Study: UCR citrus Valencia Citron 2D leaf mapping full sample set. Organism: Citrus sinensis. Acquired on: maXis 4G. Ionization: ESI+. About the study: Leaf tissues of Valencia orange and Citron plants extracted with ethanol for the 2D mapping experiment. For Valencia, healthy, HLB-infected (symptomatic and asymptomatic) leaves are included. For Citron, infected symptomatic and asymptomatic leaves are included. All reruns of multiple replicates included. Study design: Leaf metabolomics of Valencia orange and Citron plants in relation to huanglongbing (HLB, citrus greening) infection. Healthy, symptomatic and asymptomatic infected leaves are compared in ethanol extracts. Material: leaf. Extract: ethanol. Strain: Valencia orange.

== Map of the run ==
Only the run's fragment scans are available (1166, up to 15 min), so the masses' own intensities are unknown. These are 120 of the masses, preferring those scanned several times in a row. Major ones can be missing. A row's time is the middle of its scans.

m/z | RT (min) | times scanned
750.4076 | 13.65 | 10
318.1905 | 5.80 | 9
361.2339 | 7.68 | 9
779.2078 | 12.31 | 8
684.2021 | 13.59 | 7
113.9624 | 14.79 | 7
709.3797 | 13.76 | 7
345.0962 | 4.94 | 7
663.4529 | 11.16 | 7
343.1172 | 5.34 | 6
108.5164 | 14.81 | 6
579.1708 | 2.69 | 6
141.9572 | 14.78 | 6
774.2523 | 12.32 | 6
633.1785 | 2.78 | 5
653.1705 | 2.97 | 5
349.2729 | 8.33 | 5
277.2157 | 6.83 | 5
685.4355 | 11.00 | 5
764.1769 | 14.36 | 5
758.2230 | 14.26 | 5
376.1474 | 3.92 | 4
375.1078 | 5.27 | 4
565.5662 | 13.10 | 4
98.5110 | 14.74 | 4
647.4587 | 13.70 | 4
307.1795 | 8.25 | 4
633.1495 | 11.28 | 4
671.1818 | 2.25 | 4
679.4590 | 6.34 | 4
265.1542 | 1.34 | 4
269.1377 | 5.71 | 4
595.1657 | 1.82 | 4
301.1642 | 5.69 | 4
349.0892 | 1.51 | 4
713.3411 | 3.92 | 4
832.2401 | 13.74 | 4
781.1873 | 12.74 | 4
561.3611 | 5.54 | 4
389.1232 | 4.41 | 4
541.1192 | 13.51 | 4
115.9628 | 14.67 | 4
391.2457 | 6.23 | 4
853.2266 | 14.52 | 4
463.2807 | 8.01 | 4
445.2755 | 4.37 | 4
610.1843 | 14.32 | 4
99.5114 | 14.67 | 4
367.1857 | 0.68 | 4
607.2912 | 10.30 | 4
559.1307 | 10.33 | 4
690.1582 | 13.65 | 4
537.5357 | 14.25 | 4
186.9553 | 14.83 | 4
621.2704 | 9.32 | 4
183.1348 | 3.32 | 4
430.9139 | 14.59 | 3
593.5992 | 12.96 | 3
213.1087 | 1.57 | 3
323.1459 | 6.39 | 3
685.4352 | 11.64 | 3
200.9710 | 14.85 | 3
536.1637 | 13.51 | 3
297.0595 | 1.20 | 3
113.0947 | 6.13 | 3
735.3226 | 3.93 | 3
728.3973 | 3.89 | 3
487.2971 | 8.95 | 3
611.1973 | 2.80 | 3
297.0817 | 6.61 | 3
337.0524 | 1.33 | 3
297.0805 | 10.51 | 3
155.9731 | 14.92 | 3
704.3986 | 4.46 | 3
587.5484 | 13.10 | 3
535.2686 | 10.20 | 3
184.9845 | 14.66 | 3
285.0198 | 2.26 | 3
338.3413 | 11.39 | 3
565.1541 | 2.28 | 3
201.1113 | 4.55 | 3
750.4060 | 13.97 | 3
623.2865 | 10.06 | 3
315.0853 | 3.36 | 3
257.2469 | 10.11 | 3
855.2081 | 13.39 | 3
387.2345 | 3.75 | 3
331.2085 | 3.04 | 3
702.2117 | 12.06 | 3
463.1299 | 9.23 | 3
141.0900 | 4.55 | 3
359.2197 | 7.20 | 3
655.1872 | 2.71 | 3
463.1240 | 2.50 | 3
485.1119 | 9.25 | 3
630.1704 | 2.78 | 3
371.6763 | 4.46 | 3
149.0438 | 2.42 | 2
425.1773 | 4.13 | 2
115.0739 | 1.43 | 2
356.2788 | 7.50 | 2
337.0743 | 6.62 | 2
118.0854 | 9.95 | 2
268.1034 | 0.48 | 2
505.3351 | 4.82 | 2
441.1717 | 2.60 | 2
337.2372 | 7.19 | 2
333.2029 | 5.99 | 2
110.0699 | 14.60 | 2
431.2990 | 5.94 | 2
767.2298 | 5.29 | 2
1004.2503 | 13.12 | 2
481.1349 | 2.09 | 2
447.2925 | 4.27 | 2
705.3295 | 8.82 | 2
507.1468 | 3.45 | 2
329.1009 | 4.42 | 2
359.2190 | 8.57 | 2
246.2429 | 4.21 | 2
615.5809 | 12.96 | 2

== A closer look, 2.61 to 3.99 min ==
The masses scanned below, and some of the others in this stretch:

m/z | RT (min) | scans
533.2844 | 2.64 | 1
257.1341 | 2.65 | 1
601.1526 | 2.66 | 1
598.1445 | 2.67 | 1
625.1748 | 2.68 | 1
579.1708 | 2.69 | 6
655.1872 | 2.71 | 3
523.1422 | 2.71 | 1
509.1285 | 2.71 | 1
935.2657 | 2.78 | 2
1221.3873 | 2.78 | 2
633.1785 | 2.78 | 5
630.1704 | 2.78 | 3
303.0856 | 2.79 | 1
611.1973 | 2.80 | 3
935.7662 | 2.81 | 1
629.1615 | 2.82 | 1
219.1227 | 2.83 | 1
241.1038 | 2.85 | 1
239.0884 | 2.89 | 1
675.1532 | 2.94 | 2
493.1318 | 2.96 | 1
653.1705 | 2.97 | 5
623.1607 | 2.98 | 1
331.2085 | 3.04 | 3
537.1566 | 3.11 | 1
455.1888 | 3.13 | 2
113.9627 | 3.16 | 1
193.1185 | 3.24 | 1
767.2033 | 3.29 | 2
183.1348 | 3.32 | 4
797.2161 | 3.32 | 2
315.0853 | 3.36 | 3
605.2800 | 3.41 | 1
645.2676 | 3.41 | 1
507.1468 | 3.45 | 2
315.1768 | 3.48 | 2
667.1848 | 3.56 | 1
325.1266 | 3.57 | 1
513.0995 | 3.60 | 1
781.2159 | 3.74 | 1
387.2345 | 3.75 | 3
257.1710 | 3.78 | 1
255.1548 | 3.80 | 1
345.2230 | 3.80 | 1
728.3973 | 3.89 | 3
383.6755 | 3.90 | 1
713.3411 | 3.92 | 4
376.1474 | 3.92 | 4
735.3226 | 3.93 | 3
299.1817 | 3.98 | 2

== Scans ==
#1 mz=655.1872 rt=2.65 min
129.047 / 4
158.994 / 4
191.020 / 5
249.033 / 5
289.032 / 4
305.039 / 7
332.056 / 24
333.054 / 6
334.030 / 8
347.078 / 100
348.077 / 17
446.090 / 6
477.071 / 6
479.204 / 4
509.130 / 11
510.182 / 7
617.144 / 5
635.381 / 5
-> The ion is C29H35O17+.
Annotated peaks:
  289.032 C14H9O7+
  347.078 C10H19O13+
  509.130 C23H25O13+

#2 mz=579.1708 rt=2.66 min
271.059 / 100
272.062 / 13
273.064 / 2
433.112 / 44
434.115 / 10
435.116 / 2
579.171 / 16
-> The ion is C27H31O14+.
Annotated peaks:
  271.059 C15H11O5+
  433.112 C21H21O10+
  579.171 C27H31O14+ (precursor)

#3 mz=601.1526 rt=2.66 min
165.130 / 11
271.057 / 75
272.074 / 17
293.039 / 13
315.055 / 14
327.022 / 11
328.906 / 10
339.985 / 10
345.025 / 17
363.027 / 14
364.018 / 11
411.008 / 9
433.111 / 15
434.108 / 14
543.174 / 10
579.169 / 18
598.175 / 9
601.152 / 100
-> Ion formula probably C27H30NaO14+.
Annotated peaks:
  271.057 C13H12NaO5+
  601.152 C27H30NaO14+ (precursor)

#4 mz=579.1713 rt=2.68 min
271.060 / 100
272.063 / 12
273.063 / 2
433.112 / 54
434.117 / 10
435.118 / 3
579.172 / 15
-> The ion is C27H31O14+.
Annotated peaks:
  271.060 C15H11O5+
  433.112 C21H21O10+
  579.172 C27H31O14+ (precursor)

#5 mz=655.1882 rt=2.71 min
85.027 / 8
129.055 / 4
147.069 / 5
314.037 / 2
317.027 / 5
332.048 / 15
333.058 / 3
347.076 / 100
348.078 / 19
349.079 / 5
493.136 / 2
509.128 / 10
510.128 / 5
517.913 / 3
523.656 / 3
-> The ion is C29H35O17+. Class: Flavonoids.
Annotated peaks:
  85.027 C4H5O2+
  129.055 C6H9O3+
  317.027 C15H9O8+
  347.076 C17H15O8+
  509.128 C23H25O13+

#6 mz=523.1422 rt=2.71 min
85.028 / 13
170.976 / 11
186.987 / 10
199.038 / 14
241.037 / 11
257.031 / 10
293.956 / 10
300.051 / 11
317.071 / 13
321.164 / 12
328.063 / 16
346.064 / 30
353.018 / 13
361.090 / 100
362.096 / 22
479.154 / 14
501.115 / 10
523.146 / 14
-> Likely formula C24H26O13 ([M+H]+, ion C24H27O13+). Class: Flavonoids.
Annotated peaks:
  85.028 C4H5O2+
  199.038 C12H7O3+
  317.071 C9H17O12+
  361.090 C18H17O8+
  479.154 C23H27O11+
  523.146 C24H27O13+ (precursor)

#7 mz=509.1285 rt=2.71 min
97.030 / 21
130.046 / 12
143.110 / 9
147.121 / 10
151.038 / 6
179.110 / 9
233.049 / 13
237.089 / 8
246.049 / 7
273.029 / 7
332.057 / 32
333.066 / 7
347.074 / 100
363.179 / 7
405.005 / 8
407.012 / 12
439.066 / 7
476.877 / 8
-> Likely formula C23H24O13 ([M+H]+, ion C23H25O13+). Class: Flavonoids.
Annotated peaks:
  151.038 C8H7O3+
  237.089 C16H13O2+
  333.066 C9H17O13+
  347.074 C17H15O8+
  439.066 C22H15O10+

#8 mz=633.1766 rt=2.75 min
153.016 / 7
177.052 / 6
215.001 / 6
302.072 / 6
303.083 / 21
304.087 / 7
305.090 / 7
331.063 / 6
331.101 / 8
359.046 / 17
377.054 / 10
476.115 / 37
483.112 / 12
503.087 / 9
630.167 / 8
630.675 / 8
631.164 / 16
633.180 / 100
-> Ion formula probably C28H34NaO15+.
Annotated peaks:
  153.016 C5H6NaO4+
  177.052 C8H10NaO3+
  359.046 C10H15O14+
  633.180 C28H34NaO15+ (precursor)
Structure candidates for C28H34O15 [M+Na]+, most likely first:
  Hesperidin, COc1ccc(C2CC(=O)c3c(O)cc(OC4OC(COC5OC(C)C(O)C(O)C5O)C(O)C(O)C4O)cc3O2)cc1O: 0.07
  Clematin, COc1cc(C2CC(=O)c3c(O)cc(OC4OC(COC5OC(C)C(O)C(O)C5O)C(O)C(O)C4O)cc3O2)ccc1O: 0.05
  Neohesperidin, COc1ccc(C2CC(=O)c3c(O)cc(OC4OC(CO)C(O)C(O)C4OC4OC(C)C(O)C(O)C4O)cc3O2)cc1O: 0.03
  none of these: 0.85

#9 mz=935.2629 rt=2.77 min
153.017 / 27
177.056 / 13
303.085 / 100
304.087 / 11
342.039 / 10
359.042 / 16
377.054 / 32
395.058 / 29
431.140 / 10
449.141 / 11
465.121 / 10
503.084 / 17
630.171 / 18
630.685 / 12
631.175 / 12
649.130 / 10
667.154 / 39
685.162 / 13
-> Ion formula probably C39H51O26+.
Annotated peaks:
  153.017 C7H5O4+
  303.085 C16H15O6+
  377.054 C10H17O15+
  395.058 C17H15O11+
  465.121 C18H25O14+
  631.175 C23H35O20+
  649.130 C18H33O25+

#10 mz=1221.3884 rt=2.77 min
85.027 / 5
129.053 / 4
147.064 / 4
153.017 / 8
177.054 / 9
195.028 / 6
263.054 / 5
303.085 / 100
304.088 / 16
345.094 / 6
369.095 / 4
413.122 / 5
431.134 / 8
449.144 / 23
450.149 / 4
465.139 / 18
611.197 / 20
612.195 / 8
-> The ion is C56H69O30+. Class: Flavonoids.
Annotated peaks:
  85.027 C4H5O2+
  153.017 C7H5O4+
  177.054 C10H9O3+
  195.028 C9H7O5+
  263.054 C13H11O6+
  303.085 C16H15O6+
  345.094 C18H17O7+
  413.122 C22H21O8+
  431.134 C22H23O9+
  449.144 C22H25O10+
  465.139 C22H25O11+

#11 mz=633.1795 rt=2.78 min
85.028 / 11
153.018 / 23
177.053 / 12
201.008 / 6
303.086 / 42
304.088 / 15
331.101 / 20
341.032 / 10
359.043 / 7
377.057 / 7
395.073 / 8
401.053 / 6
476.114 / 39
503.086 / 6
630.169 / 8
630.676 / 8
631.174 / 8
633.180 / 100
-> [M+Na]+ of C28H34O15: Hesperidin, COc1ccc(C2CC(=O)c3c(O)cc(OC4OC(COC5OC(C)C(O)C(O)C5O)C(O)C(O)C4O)cc3O2)cc1O, or an isomer much like it. Class: Flavonoids.
Annotated peaks:
  85.028 C4H5O2+
  153.018 C7H5O4+
  377.057 C10H17O15+
  395.073 C19H16NaO8+
Structure candidates for C28H34O15 [M+Na]+, most likely first:
  Hesperidin, COc1ccc(C2CC(=O)c3c(O)cc(OC4OC(COC5OC(C)C(O)C(O)C5O)C(O)C(O)C4O)cc3O2)cc1O: 0.36
  Clematin, COc1cc(C2CC(=O)c3c(O)cc(OC4OC(COC5OC(C)C(O)C(O)C5O)C(O)C(O)C4O)cc3O2)ccc1O: 0.11
  Neohesperidin, COc1ccc(C2CC(=O)c3c(O)cc(OC4OC(CO)C(O)C(O)C4OC4OC(C)C(O)C(O)C4O)cc3O2)cc1O: 0.07
  COc1cc(C2CC(=O)c3c(O)cc(OC4OC(CO)C(O)C(O)C4OC4OC(C)C(O)C(O)C4O)cc3O2)ccc1O: 0.05
  COc1ccc(C2CC(=O)c3c(O)cc(OC4OC(C(O)C5OC(C)C(O)C(O)C5O)C(O)C(O)C4O)cc3O2)cc1O: 0.03
  none of these: 0.38

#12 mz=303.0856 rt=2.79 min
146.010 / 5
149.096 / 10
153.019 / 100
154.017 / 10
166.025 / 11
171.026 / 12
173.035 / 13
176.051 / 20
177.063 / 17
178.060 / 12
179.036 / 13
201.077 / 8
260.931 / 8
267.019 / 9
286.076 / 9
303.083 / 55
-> Likely formula C16H14O6 ([M+H]+, ion C16H15O6+).
Annotated peaks:
  153.019 C7H5O4+
  303.083 C16H15O6+ (precursor)

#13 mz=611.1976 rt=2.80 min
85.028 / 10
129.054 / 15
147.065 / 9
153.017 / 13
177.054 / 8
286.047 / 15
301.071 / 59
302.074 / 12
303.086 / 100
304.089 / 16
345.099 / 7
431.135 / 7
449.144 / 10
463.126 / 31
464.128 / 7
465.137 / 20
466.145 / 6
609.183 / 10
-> Appears at about the same time as scan 11, and the two masses fit one molecule, C28H34O15, as [M+Na]+ there and [M+H]+ here. Level 3: C28H34O15 | [M+H]+ | Hesperidin or isomer | COc1ccc(C2CC(=O)c3c(O)cc(OC4OC(COC5OC(C)C(O)C(O)C5O)C(O)C(O)C4O)cc3O2)cc1O Alternative with the same formula: Neohesperidin (COc1ccc(C2CC(=O)c3c(O)cc(OC4OC(CO)C(O)C(O)C4OC4OC(C)C(O)C(O)C4O)cc3O2)cc1O). (Flavonoids).
Annotated peaks:
  85.028 C4H5O2+
  129.054 C6H9O3+
  153.017 C7H5O4+
  177.054 C10H9O3+
  301.071 C16H13O6+
  303.086 C16H15O6+
  431.135 C22H23O9+
  449.144 C22H25O10+

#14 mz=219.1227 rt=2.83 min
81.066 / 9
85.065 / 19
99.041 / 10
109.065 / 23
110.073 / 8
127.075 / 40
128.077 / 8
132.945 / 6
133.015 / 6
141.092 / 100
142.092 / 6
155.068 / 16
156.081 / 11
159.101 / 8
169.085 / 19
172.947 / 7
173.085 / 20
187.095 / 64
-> Likely formula C10H18O5 ([M+H]+, ion C10H19O5+). A better scan would help confirm this.
Annotated peaks:
  85.065 C5H9O+
  109.065 C7H9O+
  127.075 C7H11O2+
  159.101 C8H15O3+
  169.085 C9H13O3+
  187.095 C9H15O4+

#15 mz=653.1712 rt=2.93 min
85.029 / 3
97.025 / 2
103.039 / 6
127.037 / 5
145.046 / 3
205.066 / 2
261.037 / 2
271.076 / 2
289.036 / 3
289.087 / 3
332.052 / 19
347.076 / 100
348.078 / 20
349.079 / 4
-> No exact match. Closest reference: Spinacetin 3-gentiobioside, COc1cc(-c2oc3cc(O)c(OC)c(O)c3c(=O)c2OC2OC(COC3OC(CO)C(O)C(O)C3O)C(O)C(O)C2O)ccc1O ([M+H]+ 671.1818), shifted by -18.0106 (-H2O). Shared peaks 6, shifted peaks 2. Ion formula C29H33O17+. The formula is firmer than the structure.
Annotated peaks:
  85.029 C4H5O2+
  127.037 C6H7O3+
  261.037 C13H9O6+
  347.076 C17H15O8+

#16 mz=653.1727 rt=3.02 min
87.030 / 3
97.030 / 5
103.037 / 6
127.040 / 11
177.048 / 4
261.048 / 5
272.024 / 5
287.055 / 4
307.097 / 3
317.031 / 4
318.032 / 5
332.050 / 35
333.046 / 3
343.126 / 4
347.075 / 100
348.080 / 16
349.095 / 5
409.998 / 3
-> The ion is C29H33O17+.
Annotated peaks:
  127.040 C6H7O3+
  317.031 C15H9O8+
  347.075 C17H15O8+
  349.095 C10H21O13+

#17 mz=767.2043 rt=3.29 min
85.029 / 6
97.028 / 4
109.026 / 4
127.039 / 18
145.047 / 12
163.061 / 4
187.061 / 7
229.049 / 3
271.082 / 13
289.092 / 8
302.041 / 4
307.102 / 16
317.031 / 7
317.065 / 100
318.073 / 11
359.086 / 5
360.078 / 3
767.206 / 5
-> The ion is C34H39O20+.
Annotated peaks:
  85.029 C4H5O2+
  97.028 C5H5O2+
  127.039 C6H7O3+
  271.082 C12H15O7+
  289.092 C12H17O8+
  307.102 C12H19O9+
  317.031 C15H9O8+
  317.065 C16H13O7+
  767.206 C34H39O20+ (precursor)

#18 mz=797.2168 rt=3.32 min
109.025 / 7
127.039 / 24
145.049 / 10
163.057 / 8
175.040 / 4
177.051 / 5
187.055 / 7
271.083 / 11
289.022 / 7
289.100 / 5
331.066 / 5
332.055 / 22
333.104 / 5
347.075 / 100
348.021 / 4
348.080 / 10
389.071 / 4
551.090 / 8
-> Ion formula probably C35H41O21+. A better scan would help confirm this.
Annotated peaks:
  127.039 C6H7O3+
  145.049 C6H9O4+
  175.040 C10H7O3+
  289.100 C23H13+
  331.066 C13H15O10+
  333.104 C10H21O12+
  347.075 C17H15O8+
  389.071 C15H17O12+
  551.090 C20H23O18+

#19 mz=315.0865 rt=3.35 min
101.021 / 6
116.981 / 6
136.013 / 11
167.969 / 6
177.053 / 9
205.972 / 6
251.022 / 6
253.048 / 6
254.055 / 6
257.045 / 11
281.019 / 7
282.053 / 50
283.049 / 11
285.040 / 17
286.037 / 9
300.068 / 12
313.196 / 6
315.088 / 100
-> The ion is C17H15O6+.
Annotated peaks:
  116.981 C3HO5+
  177.053 C10H9O3+
  253.048 C15H9O4+
  257.045 C14H9O5+
  285.040 C15H9O6+
  315.088 C17H15O6+ (precursor)

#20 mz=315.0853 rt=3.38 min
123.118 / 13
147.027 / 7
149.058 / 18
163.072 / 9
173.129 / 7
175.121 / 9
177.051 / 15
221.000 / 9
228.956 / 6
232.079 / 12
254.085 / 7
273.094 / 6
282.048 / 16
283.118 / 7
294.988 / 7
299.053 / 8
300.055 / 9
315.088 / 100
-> Ion formula probably C17H15O6+. A better scan would help confirm this.

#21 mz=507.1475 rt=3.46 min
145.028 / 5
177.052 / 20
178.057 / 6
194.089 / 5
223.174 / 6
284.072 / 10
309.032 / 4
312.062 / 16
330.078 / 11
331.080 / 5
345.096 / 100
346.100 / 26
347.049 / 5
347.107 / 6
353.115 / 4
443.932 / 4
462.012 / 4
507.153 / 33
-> The ion is C24H27O12+. A better scan would help confirm this.
Annotated peaks:
  145.028 C9H5O2+
  345.096 C18H17O7+
  507.153 C24H27O12+ (precursor)

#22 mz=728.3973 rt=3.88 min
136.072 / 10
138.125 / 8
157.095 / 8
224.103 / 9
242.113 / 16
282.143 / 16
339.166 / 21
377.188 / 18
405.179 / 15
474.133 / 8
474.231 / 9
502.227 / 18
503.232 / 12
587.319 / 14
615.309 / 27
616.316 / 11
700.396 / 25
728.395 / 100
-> Ion formula probably C36H54N7O9+.
Annotated peaks:
  224.103 C10H14N3O3+
  474.133 C19H20N7O8+
  615.309 C30H43N6O8+
  700.396 C35H54N7O8+
  728.395 C36H54N7O9+ (precursor)
Structure candidates for C36H53N7O9 [M+H]+, most likely first:
  CC(C)CC1NC(=O)C(Cc2ccc(O)cc2)NC(=O)CNC(=O)C(CO)NC(=O)C2CCCN2C(=O)C2CCCN2C(=O)C(CC(C)C)NC1=O: 0.14
  none of these: 0.86

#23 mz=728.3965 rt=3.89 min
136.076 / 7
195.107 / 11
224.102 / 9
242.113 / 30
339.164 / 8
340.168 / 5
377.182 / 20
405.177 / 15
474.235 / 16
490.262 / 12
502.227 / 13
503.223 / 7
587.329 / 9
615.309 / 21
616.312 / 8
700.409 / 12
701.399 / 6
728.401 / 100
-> Ion formula probably C36H54N7O9+.
Annotated peaks:
  136.076 C8H10NO+
  195.107 C5H15N4O4+
  224.102 C10H14N3O3+
  615.309 C30H43N6O8+
  728.401 C36H54N7O9+ (precursor)
Structure candidates for C36H53N7O9 [M+H]+, most likely first:
  CC(C)CC1NC(=O)C(Cc2ccc(O)cc2)NC(=O)CNC(=O)C(CO)NC(=O)C2CCCN2C(=O)C2CCCN2C(=O)C(CC(C)C)NC1=O: 0.22
  Citrusin III, CC(C)CC1NC(=O)C2CCCN2C(=O)C(CO)NC(=O)CNC(=O)C(Cc2ccc(O)cc2)NC(=O)C2CCCN2C(=O)C(CC(C)C)NC1=O: 0.07
  none of these: 0.71

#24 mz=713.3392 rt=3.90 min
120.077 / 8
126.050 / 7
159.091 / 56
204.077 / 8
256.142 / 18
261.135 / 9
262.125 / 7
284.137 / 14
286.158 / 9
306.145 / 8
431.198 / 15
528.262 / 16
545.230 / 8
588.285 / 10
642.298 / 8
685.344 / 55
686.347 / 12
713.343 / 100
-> Likely formula C37H44N8O7 ([M+H]+, ion C37H45N8O7+). Class: Carboxylic acids and derivatives. A better scan would help confirm this.
Annotated peaks:
  120.077 C3H10N3O2+
  159.091 C10H11N2+
  204.077 C10H10N3O2+
  262.125 C7H16N7O4+
  642.298 C34H40N7O6+
  685.344 C36H45N8O6+
  713.343 C37H45N8O7+ (precursor)
Structure candidates for C37H44N8O7 [M+H]+, most likely first:
  CC1NC(=O)CNC(=O)CNC(=O)C(Cc2ccccc2)NC(=O)C(Cc2c[nH]c3ccccc23)NC(=O)C2CCCN2C(=O)C2CCCN2C1=O (in silico): 0.17
  none of these: 0.83

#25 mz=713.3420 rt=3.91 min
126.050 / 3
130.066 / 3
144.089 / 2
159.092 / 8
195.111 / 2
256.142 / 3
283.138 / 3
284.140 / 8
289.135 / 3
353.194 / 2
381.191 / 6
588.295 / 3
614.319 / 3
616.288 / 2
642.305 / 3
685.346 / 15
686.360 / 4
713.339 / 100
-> Ion formula probably C37H45N8O7+.
Annotated peaks:
  159.092 C10H11N2+
  289.135 C8H17N8O4+
  616.288 C32H38N7O6+
  642.305 C34H40N7O6+
  685.346 C36H45N8O6+
  713.339 C37H45N8O7+ (precursor)

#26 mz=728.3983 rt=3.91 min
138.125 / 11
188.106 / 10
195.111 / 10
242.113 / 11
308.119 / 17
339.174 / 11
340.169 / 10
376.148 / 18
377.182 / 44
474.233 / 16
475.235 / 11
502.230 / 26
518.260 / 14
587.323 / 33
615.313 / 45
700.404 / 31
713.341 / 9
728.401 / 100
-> Ion formula probably C36H54N7O9+.
Annotated peaks:
  188.106 C12H14NO+
  502.230 C24H32N5O7+
  700.404 C35H54N7O8+
  728.401 C36H54N7O9+ (precursor)
Structure candidates for C36H53N7O9 [M+H]+, most likely first:
  CC(C)CC1NC(=O)C(Cc2ccc(O)cc2)NC(=O)CNC(=O)C(CO)NC(=O)C2CCCN2C(=O)C2CCCN2C(=O)C(CC(C)C)NC1=O: 0.19
  Citrusin III, CC(C)CC1NC(=O)C2CCCN2C(=O)C(CO)NC(=O)CNC(=O)C(Cc2ccc(O)cc2)NC(=O)C2CCCN2C(=O)C(CC(C)C)NC1=O: 0.08
  none of these: 0.73

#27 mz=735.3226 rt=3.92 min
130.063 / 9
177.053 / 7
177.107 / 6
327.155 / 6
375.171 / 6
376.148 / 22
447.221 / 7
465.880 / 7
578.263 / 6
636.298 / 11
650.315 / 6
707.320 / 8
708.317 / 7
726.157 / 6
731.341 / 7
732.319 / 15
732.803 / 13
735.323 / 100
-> Elutes with scan 24, and together they fit one molecule, C37H44N8O7, as [M+H]+ there and [M+Na]+ here. The ion is then C37H44N8NaO7+.
Annotated peaks:
  130.063 C7H9NNa+
  735.323 C37H44N8NaO7+ (precursor)

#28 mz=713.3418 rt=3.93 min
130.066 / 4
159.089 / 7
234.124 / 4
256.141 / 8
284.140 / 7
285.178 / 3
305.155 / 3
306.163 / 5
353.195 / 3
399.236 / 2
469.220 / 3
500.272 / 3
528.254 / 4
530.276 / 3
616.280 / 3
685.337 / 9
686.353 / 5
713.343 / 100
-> Ion formula probably C37H45N8O7+. A better scan would help confirm this.
Annotated peaks:
  130.066 C9H8N+
  234.124 C12H16N3O2+
  284.140 C16H18N3O2+
  713.343 C37H45N8O7+ (precursor)

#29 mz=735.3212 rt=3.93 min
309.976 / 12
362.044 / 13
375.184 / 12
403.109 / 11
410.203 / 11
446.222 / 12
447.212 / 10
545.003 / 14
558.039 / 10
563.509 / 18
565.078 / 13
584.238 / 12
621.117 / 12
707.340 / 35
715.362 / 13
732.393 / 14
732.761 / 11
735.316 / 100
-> Elutes with scan 24, and the two masses fit one molecule, C37H44N8O7, as [M+H]+ there and [M+Na]+ here. That would make the ion C37H44N8NaO7+.

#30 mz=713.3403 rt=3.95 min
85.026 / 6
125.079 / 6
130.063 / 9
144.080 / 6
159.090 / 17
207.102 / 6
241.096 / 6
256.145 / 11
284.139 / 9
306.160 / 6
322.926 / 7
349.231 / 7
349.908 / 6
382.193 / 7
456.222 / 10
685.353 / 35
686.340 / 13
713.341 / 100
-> Ion formula probably C37H45N8O7+. A better scan would help confirm this.
Annotated peaks:
  130.063 C9H8N+
  144.080 C10H10N+
  207.102 C12H15O3+
  241.096 C14H13N2O2+
  284.139 C16H18N3O2+
  306.160 C19H20N3O+
  382.193 C25H24N3O+
  713.341 C37H45N8O7+ (precursor)

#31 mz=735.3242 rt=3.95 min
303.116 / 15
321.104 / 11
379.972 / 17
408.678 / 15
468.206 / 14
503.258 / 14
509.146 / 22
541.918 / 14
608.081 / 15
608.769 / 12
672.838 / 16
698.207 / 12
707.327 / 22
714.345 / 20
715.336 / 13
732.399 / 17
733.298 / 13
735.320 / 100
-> Appears at about the same time as scan 24, and together they fit one molecule, C37H44N8O7, as [M+H]+ there and [M+Na]+ here. The ion is then C37H44N8NaO7+.

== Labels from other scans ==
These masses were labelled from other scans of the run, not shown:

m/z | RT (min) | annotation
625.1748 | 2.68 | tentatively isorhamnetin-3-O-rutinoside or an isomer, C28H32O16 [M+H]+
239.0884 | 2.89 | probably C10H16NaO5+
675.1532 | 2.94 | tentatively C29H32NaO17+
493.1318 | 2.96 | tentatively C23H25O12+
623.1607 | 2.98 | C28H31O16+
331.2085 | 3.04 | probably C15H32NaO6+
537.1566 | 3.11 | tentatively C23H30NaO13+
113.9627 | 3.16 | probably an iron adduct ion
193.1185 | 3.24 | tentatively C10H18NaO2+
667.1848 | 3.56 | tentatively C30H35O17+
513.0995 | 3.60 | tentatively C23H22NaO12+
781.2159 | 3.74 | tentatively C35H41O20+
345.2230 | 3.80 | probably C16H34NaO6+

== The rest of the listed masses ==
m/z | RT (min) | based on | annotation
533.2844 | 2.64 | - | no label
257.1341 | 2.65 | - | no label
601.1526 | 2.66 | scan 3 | tentatively C27H30NaO14+
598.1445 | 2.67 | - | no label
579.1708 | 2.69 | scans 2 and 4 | C27H31O14+
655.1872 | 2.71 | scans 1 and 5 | C29H35O17+
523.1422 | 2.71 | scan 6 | probably C24H26O13 [M+H]+
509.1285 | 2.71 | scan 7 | probably C23H24O13 [M+H]+
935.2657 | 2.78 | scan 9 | tentatively C39H51O26+
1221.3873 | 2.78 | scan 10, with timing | probably [2M+H]+ of the molecule that gives 633.1785 (Hesperidin or an isomer)
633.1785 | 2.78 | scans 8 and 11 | Hesperidin or an isomer, C28H34O15 [M+Na]+
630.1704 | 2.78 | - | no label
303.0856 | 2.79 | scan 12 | probably C16H14O6 [M+H]+
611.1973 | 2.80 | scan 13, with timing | probably [M+H]+ of the molecule that gives 633.1785 (Hesperidin or an isomer)
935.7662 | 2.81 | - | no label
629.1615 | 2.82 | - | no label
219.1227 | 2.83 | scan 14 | probably C10H18O5 [M+H]+
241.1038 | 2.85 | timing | probably [M+Na]+ of the molecule that gives 219.1227 (C10H18O5)
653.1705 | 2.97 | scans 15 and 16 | C29H33O17+
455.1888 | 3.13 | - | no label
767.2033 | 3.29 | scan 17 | C34H39O20+
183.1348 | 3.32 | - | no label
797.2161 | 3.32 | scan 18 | tentatively C35H41O21+
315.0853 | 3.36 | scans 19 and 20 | C17H15O6+
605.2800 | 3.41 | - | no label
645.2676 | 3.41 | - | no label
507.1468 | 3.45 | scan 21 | probably C24H27O12+
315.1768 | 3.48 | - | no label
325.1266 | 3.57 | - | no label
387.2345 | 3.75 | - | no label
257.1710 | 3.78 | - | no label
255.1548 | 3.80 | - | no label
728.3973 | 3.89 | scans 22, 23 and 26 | tentatively C36H54N7O9+
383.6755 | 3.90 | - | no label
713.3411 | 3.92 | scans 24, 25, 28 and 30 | probably C37H44N8O7 [M+H]+
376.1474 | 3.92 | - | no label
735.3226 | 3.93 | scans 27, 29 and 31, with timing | probably [M+Na]+ of the molecule that gives 713.3411 (C37H44N8O7)
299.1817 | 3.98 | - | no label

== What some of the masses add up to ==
- At 2.78 min, 3 masses probably come from one molecule, Hesperidin or an isomer (C28H34O15): 633.1785 [M+Na]+, 611.1973 [M+H]+ and 1221.3873 [2M+H]+.
- At 2.83 min, 2 masses probably come from one molecule, C10H18O5: 219.1227 [M+H]+ and 241.1038 [M+Na]+.
- At 3.92 min, 2 masses probably come from one molecule, C37H44N8O7: 713.3411 [M+H]+ and 735.3226 [M+Na]+.